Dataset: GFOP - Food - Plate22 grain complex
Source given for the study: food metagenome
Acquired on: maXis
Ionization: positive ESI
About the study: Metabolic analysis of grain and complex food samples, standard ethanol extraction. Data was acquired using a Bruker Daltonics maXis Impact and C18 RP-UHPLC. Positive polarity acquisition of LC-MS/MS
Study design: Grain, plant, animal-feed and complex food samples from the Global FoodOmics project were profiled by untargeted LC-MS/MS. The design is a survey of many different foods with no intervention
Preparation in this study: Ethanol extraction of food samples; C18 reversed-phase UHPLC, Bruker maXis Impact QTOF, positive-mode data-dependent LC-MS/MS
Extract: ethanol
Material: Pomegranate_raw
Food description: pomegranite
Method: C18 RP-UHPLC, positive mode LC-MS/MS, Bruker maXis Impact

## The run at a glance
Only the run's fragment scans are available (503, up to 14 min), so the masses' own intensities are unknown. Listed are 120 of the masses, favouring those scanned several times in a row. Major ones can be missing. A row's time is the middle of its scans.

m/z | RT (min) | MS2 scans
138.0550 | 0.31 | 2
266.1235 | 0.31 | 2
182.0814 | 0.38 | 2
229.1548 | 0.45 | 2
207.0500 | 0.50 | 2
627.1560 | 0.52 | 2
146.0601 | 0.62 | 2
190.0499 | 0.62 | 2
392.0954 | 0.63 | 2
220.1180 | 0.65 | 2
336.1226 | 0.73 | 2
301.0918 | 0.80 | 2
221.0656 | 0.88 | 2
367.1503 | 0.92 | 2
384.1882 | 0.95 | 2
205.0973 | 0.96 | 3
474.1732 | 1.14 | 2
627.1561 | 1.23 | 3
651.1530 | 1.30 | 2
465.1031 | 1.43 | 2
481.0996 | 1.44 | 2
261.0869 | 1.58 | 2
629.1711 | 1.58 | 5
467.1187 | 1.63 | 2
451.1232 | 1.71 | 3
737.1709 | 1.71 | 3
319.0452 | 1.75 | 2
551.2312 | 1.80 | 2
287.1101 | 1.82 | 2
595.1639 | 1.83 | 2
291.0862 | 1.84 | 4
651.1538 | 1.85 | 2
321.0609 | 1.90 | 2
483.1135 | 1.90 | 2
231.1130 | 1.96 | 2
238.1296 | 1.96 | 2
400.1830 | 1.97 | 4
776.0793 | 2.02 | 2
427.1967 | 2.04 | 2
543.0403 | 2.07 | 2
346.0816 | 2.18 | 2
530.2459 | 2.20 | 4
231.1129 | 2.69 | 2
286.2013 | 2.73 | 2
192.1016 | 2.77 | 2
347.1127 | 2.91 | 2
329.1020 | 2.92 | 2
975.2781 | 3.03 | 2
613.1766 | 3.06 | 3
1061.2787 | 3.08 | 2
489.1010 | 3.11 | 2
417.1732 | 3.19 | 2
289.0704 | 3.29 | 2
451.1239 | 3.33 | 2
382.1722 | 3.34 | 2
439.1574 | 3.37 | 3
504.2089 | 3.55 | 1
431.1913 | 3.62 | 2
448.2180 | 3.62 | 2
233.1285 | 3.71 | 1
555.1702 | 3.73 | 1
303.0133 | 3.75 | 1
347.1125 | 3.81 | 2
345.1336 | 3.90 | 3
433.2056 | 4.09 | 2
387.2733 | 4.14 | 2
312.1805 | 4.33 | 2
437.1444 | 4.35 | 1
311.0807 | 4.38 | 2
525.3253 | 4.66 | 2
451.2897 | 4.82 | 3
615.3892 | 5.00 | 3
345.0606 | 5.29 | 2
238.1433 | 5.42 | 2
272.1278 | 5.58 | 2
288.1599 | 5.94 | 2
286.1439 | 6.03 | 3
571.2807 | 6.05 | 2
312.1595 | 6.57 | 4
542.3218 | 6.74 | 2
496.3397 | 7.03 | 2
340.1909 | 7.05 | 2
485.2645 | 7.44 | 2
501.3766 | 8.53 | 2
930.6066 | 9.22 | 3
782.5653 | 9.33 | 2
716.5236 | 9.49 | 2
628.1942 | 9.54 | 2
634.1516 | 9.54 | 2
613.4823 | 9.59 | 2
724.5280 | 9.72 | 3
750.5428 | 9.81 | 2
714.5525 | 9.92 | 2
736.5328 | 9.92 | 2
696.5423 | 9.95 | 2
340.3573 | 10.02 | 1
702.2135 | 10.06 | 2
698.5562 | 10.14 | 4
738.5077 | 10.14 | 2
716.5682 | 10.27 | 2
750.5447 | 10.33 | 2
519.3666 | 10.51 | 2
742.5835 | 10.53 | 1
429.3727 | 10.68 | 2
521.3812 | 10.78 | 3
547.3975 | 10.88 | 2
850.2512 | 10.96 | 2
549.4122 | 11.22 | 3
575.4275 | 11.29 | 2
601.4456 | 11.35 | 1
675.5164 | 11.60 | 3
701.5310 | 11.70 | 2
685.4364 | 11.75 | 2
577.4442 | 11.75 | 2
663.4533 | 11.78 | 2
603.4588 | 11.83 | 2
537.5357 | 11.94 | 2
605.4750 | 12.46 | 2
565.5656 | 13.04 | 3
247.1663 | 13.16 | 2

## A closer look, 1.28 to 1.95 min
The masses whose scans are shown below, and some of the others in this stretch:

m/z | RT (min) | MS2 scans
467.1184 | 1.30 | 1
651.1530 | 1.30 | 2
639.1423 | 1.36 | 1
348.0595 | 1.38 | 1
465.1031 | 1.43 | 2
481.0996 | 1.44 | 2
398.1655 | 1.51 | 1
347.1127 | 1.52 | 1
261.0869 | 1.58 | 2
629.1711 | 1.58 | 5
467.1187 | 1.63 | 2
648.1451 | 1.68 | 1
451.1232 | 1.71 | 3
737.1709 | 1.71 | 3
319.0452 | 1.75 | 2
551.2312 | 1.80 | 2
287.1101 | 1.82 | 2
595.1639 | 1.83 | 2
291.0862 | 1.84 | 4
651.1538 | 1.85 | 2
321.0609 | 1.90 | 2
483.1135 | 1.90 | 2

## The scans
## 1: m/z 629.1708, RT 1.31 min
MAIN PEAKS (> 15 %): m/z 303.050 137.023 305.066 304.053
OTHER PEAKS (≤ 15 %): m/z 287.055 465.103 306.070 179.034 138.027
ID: Likely formula C27H32O17 ([M+H]+, ion C27H33O17+). Confidence 0.87.
Peaks: m/z 465.103 C21H21O12+; m/z 305.066 C15H13O7+; m/z 303.050 C15H11O7+; m/z 287.055 C15H11O6+; m/z 179.034 C9H7O4+; m/z 137.023 C7H5O3+

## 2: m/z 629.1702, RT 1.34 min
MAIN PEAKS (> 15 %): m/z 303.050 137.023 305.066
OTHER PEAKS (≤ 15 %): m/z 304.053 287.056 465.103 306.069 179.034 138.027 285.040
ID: Likely formula C27H32O17 ([M+H]+, ion C27H33O17+). Confidence 0.87.
Peaks: m/z 465.103 C21H21O12+; m/z 305.066 C15H13O7+; m/z 303.050 C15H11O7+; m/z 287.056 C15H11O6+; m/z 285.040 C15H9O6+; m/z 179.034 C9H7O4+; m/z 137.023 C7H5O3+

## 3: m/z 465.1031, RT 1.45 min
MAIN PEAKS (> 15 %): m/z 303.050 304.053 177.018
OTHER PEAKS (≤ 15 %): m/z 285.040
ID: The ion is C21H21O12+. Confidence 1.00.
Peaks: m/z 303.050 C15H11O7+; m/z 285.040 C15H9O6+; m/z 177.018 C9H5O4+

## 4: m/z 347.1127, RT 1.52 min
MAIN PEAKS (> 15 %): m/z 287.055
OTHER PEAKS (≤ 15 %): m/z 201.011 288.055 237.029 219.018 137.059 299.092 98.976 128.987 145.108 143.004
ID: Unknown.

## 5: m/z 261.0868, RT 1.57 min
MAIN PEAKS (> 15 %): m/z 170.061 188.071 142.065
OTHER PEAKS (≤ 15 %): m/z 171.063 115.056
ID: Tentatively O=C(O)C1Cc2c([nH]c3ccccc23)C(C(=O)O)N1 (C13H12N2O4, [M+H]+). Confidence 0.59.
Peaks: m/z 188.071 C11H10NO2+; m/z 170.061 C11H8NO+; m/z 142.065 C10H8N+
Ranked candidates for C13H12N2O4 [M+H]+: O=C(O)C1Cc2c([nH]c3ccccc23)C(C(=O)O)N1, p=59%; none of these, p=41%

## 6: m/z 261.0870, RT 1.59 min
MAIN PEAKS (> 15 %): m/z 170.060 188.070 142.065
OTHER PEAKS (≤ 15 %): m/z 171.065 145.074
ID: Tentatively O=C(O)C1Cc2c([nH]c3ccccc23)C(C(=O)O)N1 (C13H12N2O4, [M+H]+). Confidence 0.59.
Peaks: m/z 188.070 C11H10NO2+; m/z 170.060 C11H8NO+; m/z 142.065 C10H8N+
Ranked candidates for C13H12N2O4 [M+H]+: O=C(O)C1Cc2c([nH]c3ccccc23)C(C(=O)O)N1, p=59%; none of these, p=41%

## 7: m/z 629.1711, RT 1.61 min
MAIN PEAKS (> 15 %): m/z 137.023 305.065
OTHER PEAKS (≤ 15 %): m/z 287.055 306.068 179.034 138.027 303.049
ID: The ion is C27H33O17+. Confidence 1.00. Likely class: Flavonoids.
Peaks: m/z 305.065 C15H13O7+; m/z 303.049 C15H11O7+; m/z 287.055 C15H11O6+; m/z 179.034 C9H7O4+; m/z 137.023 C7H5O3+

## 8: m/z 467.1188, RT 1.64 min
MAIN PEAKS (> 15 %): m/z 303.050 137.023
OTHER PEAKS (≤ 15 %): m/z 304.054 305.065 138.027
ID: The ion is C21H23O12+. Confidence 0.99.
Peaks: m/z 305.065 C15H13O7+; m/z 303.050 C15H11O7+; m/z 137.023 C7H5O3+

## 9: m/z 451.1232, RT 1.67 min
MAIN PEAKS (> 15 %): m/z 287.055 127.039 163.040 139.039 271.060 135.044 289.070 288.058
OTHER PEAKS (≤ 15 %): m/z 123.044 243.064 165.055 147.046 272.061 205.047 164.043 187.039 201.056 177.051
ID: Likely formula C21H22O11 ([M+H]+, ion C21H23O11+). Confidence 0.76. Likely class: Flavonoids.
Peaks: m/z 289.070 C15H13O6+; m/z 287.055 C15H11O6+; m/z 271.060 C15H11O5+; m/z 243.064 C14H11O4+; m/z 201.056 C12H9O3+; m/z 187.039 C11H7O3+; m/z 165.055 C9H9O3+; m/z 163.040 C9H7O3+; m/z 139.039 C7H7O3+; m/z 135.044 C8H7O2+; m/z 127.039 C6H7O3+; m/z 123.044 C7H7O2+
Ranked candidates for C21H22O11 [M+H]+: Astilbin, CC1OC(OC2C(=O)c3c(O)cc(O)cc3OC2c2ccc(O)c(O)c2)C(O)C(O)C1O, p=12%; OCC1OC(OC2=Cc3c(O)cc(O)cc3OC2c2ccc(O)c(O)c2)C(O)C(O)C1O, p=4%; none of these, p=84%

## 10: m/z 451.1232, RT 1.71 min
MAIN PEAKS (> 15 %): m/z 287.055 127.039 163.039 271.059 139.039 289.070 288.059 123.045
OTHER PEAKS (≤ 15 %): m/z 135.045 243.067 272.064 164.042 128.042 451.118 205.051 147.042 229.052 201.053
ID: Likely formula C21H22O11 ([M+H]+, ion C21H23O11+). Confidence 0.76. Likely class: Flavonoids.
Peaks: m/z 289.070 C15H13O6+; m/z 287.055 C15H11O6+; m/z 205.051 C11H9O4+; m/z 163.039 C9H7O3+; m/z 139.039 C7H7O3+; m/z 127.039 C6H7O3+; m/z 123.045 C7H7O2+
Ranked candidates for C21H22O11 [M+H]+: Astilbin, CC1OC(OC2C(=O)c3c(O)cc(O)cc3OC2c2ccc(O)c(O)c2)C(O)C(O)C1O, p=12%; OCC1OC(OC2=Cc3c(O)cc(O)cc3OC2c2ccc(O)c(O)c2)C(O)C(O)C1O, p=4%; none of these, p=84%

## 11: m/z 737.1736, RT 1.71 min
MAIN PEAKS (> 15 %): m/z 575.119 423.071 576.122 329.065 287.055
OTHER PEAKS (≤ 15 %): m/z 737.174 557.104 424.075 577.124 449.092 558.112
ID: Tentatively OCC1OC(Oc2cc3c(O)cc(O)c(C4c5c(O)cc(O)cc5OC(c5ccc(O)c(O)c5)C4O)c3[o+]c2-c2ccc(O)c(O)c2)C(O)C(O)C1O or a related isomer (C36H33O17, [M]+). Confidence 0.54.
Peaks: m/z 737.174 C36H33O17+ precursor; m/z 575.119 C30H23O12+; m/z 449.092 C17H21O14+; m/z 423.071 C22H15O9+; m/z 329.065 C17H13O7+; m/z 287.055 C15H11O6+

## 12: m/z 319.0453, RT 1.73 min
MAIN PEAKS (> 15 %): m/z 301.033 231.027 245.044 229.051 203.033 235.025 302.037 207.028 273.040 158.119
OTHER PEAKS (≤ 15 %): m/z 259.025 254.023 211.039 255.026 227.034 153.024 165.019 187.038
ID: Neutral losses: CH2O2 to 273.040, C2H4O2 to 259.025.

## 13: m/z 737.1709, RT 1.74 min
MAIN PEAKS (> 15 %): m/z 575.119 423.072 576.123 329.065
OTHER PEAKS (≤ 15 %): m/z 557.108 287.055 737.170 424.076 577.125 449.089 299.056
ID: Tentatively OCC1OC(Oc2cc3c(O)cc(O)c(C4c5c(O)cc(O)cc5OC(c5ccc(O)c(O)c5)C4O)c3[o+]c2-c2ccc(O)c(O)c2)C(O)C(O)C1O or a related isomer (C36H33O17, [M]+). Confidence 0.54.
Peaks: m/z 737.170 C36H33O17+ precursor; m/z 575.119 C30H23O12+; m/z 557.108 C30H21O11+; m/z 449.089 C24H17O9+; m/z 423.072 C22H15O9+; m/z 329.065 C17H13O7+; m/z 299.056 C16H11O6+; m/z 287.055 C15H11O6+

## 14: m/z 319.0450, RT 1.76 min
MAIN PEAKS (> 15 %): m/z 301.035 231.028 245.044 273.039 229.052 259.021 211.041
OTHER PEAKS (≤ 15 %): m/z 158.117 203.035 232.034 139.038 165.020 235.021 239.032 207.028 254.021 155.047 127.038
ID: Likely formula C15H10O8 ([M+H]+, ion C15H11O8+). Confidence 0.82.
Peaks: m/z 301.035 C15H9O7+; m/z 273.039 C14H9O6+; m/z 245.044 C13H9O5+; m/z 231.028 C12H7O5+; m/z 203.035 C11H7O4+

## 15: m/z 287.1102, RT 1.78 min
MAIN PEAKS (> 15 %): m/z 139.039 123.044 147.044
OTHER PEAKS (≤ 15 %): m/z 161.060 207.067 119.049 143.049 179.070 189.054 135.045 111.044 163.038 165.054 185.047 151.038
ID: Fragments with one fitting formula: 111.044 C6H7O2+. Ranked ion formulas (unconfirmed): C11H20NaO7+, score 0.25.

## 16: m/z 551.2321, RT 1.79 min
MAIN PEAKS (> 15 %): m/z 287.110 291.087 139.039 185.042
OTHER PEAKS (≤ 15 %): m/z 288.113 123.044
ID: Best ion formula, uncertain: C22H40NaO14+. Confidence 0.70.
Peaks: m/z 291.087 C15H15O6+; m/z 287.110 C11H20NaO7+; m/z 185.042 C6H10NaO5+; m/z 139.039 C7H7O3+; m/z 123.044 C7H7O2+

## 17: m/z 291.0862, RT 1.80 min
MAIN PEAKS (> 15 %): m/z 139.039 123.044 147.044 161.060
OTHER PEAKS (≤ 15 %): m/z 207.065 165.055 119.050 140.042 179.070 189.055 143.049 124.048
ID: Level 2: epicatechin | C15H14O6 | [M+H]+ | C1(c2ccc(O)c(O)c2)Oc2cc(O)cc(O)c2CC1O Could also be 3`,4,4`,5,7-Pentahydroxyflavan (Oc1cc(O)c2c(c1)OC(c1ccc(O)c(O)c1)CC2O).
Peaks: m/z 207.065 C11H11O4+; m/z 189.055 C11H9O3+; m/z 179.070 C10H11O3+; m/z 165.055 C9H9O3+; m/z 161.060 C10H9O2+; m/z 147.044 C9H7O2+; m/z 143.049 C10H7O+; m/z 139.039 C7H7O3+; m/z 123.044 C7H7O2+; m/z 119.050 C8H7O+

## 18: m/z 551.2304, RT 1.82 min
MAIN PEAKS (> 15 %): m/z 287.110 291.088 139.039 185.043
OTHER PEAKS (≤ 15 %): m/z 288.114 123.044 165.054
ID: Best ion formula, uncertain: C22H40NaO14+. Confidence 0.70.
Peaks: m/z 287.110 C11H20NaO7+; m/z 185.043 C6H10NaO5+; m/z 165.054 C9H9O3+; m/z 139.039 C7H7O3+; m/z 123.044 C7H7O2+

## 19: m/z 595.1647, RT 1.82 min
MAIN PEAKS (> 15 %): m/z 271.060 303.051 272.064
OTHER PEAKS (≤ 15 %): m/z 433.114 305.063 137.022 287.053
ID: Neutral losses: C6H10O5 to 433.114, C12H20O10 to 271.060. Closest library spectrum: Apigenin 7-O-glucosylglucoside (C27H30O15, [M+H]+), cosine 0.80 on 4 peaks; too weak to name it.

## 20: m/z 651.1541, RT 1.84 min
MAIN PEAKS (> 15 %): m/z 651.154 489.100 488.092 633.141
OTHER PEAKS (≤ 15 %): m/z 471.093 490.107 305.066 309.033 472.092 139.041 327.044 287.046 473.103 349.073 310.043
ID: Likely formula C27H32O17 ([M+Na]+, ion C27H32NaO17+). This scan alone may not settle the call. Confidence 0.88.
Peaks: m/z 651.154 C27H32NaO17+ precursor; m/z 633.141 C27H30NaO16+; m/z 490.107 C21H23NaO12+•; m/z 489.100 C21H22NaO12+; m/z 488.092 C21H21NaO12+•; m/z 305.066 C15H13O7+

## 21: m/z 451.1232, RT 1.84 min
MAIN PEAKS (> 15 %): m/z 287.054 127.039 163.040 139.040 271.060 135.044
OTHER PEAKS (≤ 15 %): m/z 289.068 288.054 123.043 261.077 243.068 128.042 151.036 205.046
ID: Likely formula C21H22O11 ([M+H]+, ion C21H23O11+).

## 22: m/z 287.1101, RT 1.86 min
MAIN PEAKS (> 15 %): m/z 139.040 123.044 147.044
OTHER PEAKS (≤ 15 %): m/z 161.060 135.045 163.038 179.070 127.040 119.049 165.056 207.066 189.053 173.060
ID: Fragments with one fitting formula: 123.044 C7H7O2+. Ranked ion formulas (unconfirmed): C11H20NaO7+, score 0.40.

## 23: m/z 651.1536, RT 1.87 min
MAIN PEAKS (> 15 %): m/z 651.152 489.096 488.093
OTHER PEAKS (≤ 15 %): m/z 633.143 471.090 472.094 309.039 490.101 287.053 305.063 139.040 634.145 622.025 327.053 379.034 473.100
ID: Likely formula C27H32O17 ([M+Na]+, ion C27H32NaO17+). This scan alone may not settle the call. Confidence 0.91.
Peaks: m/z 651.152 C27H32NaO17+ precursor; m/z 633.143 C27H30NaO16+; m/z 488.093 C21H21NaO12+•; m/z 471.090 C21H20NaO11+; m/z 327.053 C8H16NaO12+; m/z 309.039 C17H9O6+; m/z 305.063 C13H14NaO7+; m/z 287.053 C13H12NaO6+

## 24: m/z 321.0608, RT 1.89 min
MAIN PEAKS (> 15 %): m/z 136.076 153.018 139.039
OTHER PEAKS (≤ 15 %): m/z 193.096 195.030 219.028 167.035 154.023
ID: The ion is C15H13O8+. Some main peaks are unassigned, so the spectrum may be mixed.

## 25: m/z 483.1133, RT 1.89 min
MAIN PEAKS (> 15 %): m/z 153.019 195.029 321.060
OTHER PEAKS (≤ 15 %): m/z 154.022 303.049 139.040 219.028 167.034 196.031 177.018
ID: Tentatively O=C1c2c(O)cc(O)cc2OC(c2cc(O)c(O)c(OC3OC(CO)C(O)C(O)C3O)c2)C1O or a related isomer (C21H22O13, [M+H]+). Confidence 0.50. Likely class: Flavonoids.
Peaks: m/z 321.060 C15H13O8+; m/z 219.028 C11H7O5+; m/z 195.029 C9H7O5+; m/z 177.018 C9H5O4+; m/z 167.034 C8H7O4+; m/z 153.019 C7H5O4+; m/z 139.040 C7H7O3+

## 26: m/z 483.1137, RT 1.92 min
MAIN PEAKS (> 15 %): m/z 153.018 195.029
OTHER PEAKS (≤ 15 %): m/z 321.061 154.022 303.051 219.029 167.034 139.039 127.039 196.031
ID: Tentatively O=C1c2c(O)cc(O)cc2OC(c2cc(O)c(O)c(OC3OC(CO)C(O)C(O)C3O)c2)C1O or a related isomer (C21H22O13, [M+H]+). Confidence 0.50.
Peaks: m/z 321.061 C15H13O8+; m/z 303.051 C15H11O7+; m/z 219.029 C11H7O5+; m/z 195.029 C9H7O5+; m/z 167.034 C8H7O4+; m/z 153.018 C7H5O4+; m/z 139.039 C7H7O3+; m/z 127.039 C6H7O3+

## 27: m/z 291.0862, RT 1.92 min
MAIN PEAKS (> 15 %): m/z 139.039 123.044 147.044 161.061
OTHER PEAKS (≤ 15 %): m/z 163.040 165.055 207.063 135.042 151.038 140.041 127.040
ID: [M+H]+ of epicatechin (C15H14O6); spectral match. Oc1cc(O)c2c(c1)OC(c1ccc(O)c(O)c1)C(O)C2 Ambiguous: 3`,4,4`,5,7-Pentahydroxyflavan (Oc1cc(O)c2c(c1)OC(c1ccc(O)c(O)c1)CC2O) fits too.
Peaks: m/z 165.055 C9H9O3+; m/z 163.040 C9H7O3+; m/z 147.044 C9H7O2+; m/z 139.039 C7H7O3+; m/z 123.044 C7H7O2+

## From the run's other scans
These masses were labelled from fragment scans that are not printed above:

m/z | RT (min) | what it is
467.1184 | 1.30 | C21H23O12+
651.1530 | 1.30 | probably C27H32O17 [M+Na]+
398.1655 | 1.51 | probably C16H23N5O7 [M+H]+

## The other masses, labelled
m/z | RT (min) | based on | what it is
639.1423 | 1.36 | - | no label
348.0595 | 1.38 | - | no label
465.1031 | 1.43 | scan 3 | C21H21O12+
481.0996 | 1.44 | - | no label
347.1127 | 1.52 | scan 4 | no label
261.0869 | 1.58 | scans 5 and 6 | tentatively O=C(O)C1Cc2c([nH]c3ccccc23)C(C(=O)O)N1, C13H12N2O4 [M+H]+
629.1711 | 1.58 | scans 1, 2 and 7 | probably C27H32O17 [M+H]+
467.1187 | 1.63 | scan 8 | C21H23O12+
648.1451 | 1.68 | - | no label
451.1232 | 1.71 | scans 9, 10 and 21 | probably C21H22O11 [M+H]+
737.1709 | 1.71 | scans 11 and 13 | tentatively OCC1OC(Oc2cc3c(O)cc(O)c(C4c5c(O)cc(O)cc5OC(c5ccc(O)c(O)c5)C4O)c3[o+]c2-c2ccc(O)c(O)c2)C(O)C(O)C1O or an isomer, C36H33O17 [M]+
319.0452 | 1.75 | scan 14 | probably C15H10O8 [M+H]+
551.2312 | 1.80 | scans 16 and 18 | tentatively C22H40NaO14+
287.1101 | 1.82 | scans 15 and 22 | no label
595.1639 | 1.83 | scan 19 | no label
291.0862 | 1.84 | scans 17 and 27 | putatively epicatechin or an isomer, C15H14O6 [M+H]+
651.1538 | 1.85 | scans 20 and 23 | probably C27H32O17 [M+Na]+
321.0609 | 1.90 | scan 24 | probably C15H13O8+ (the spectrum may be mixed)
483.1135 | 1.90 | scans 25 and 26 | tentatively O=C1c2c(O)cc(O)cc2OC(c2cc(O)c(O)c(OC3OC(CO)C(O)C(O)C3O)c2)C1O or an isomer, C21H22O13 [M+H]+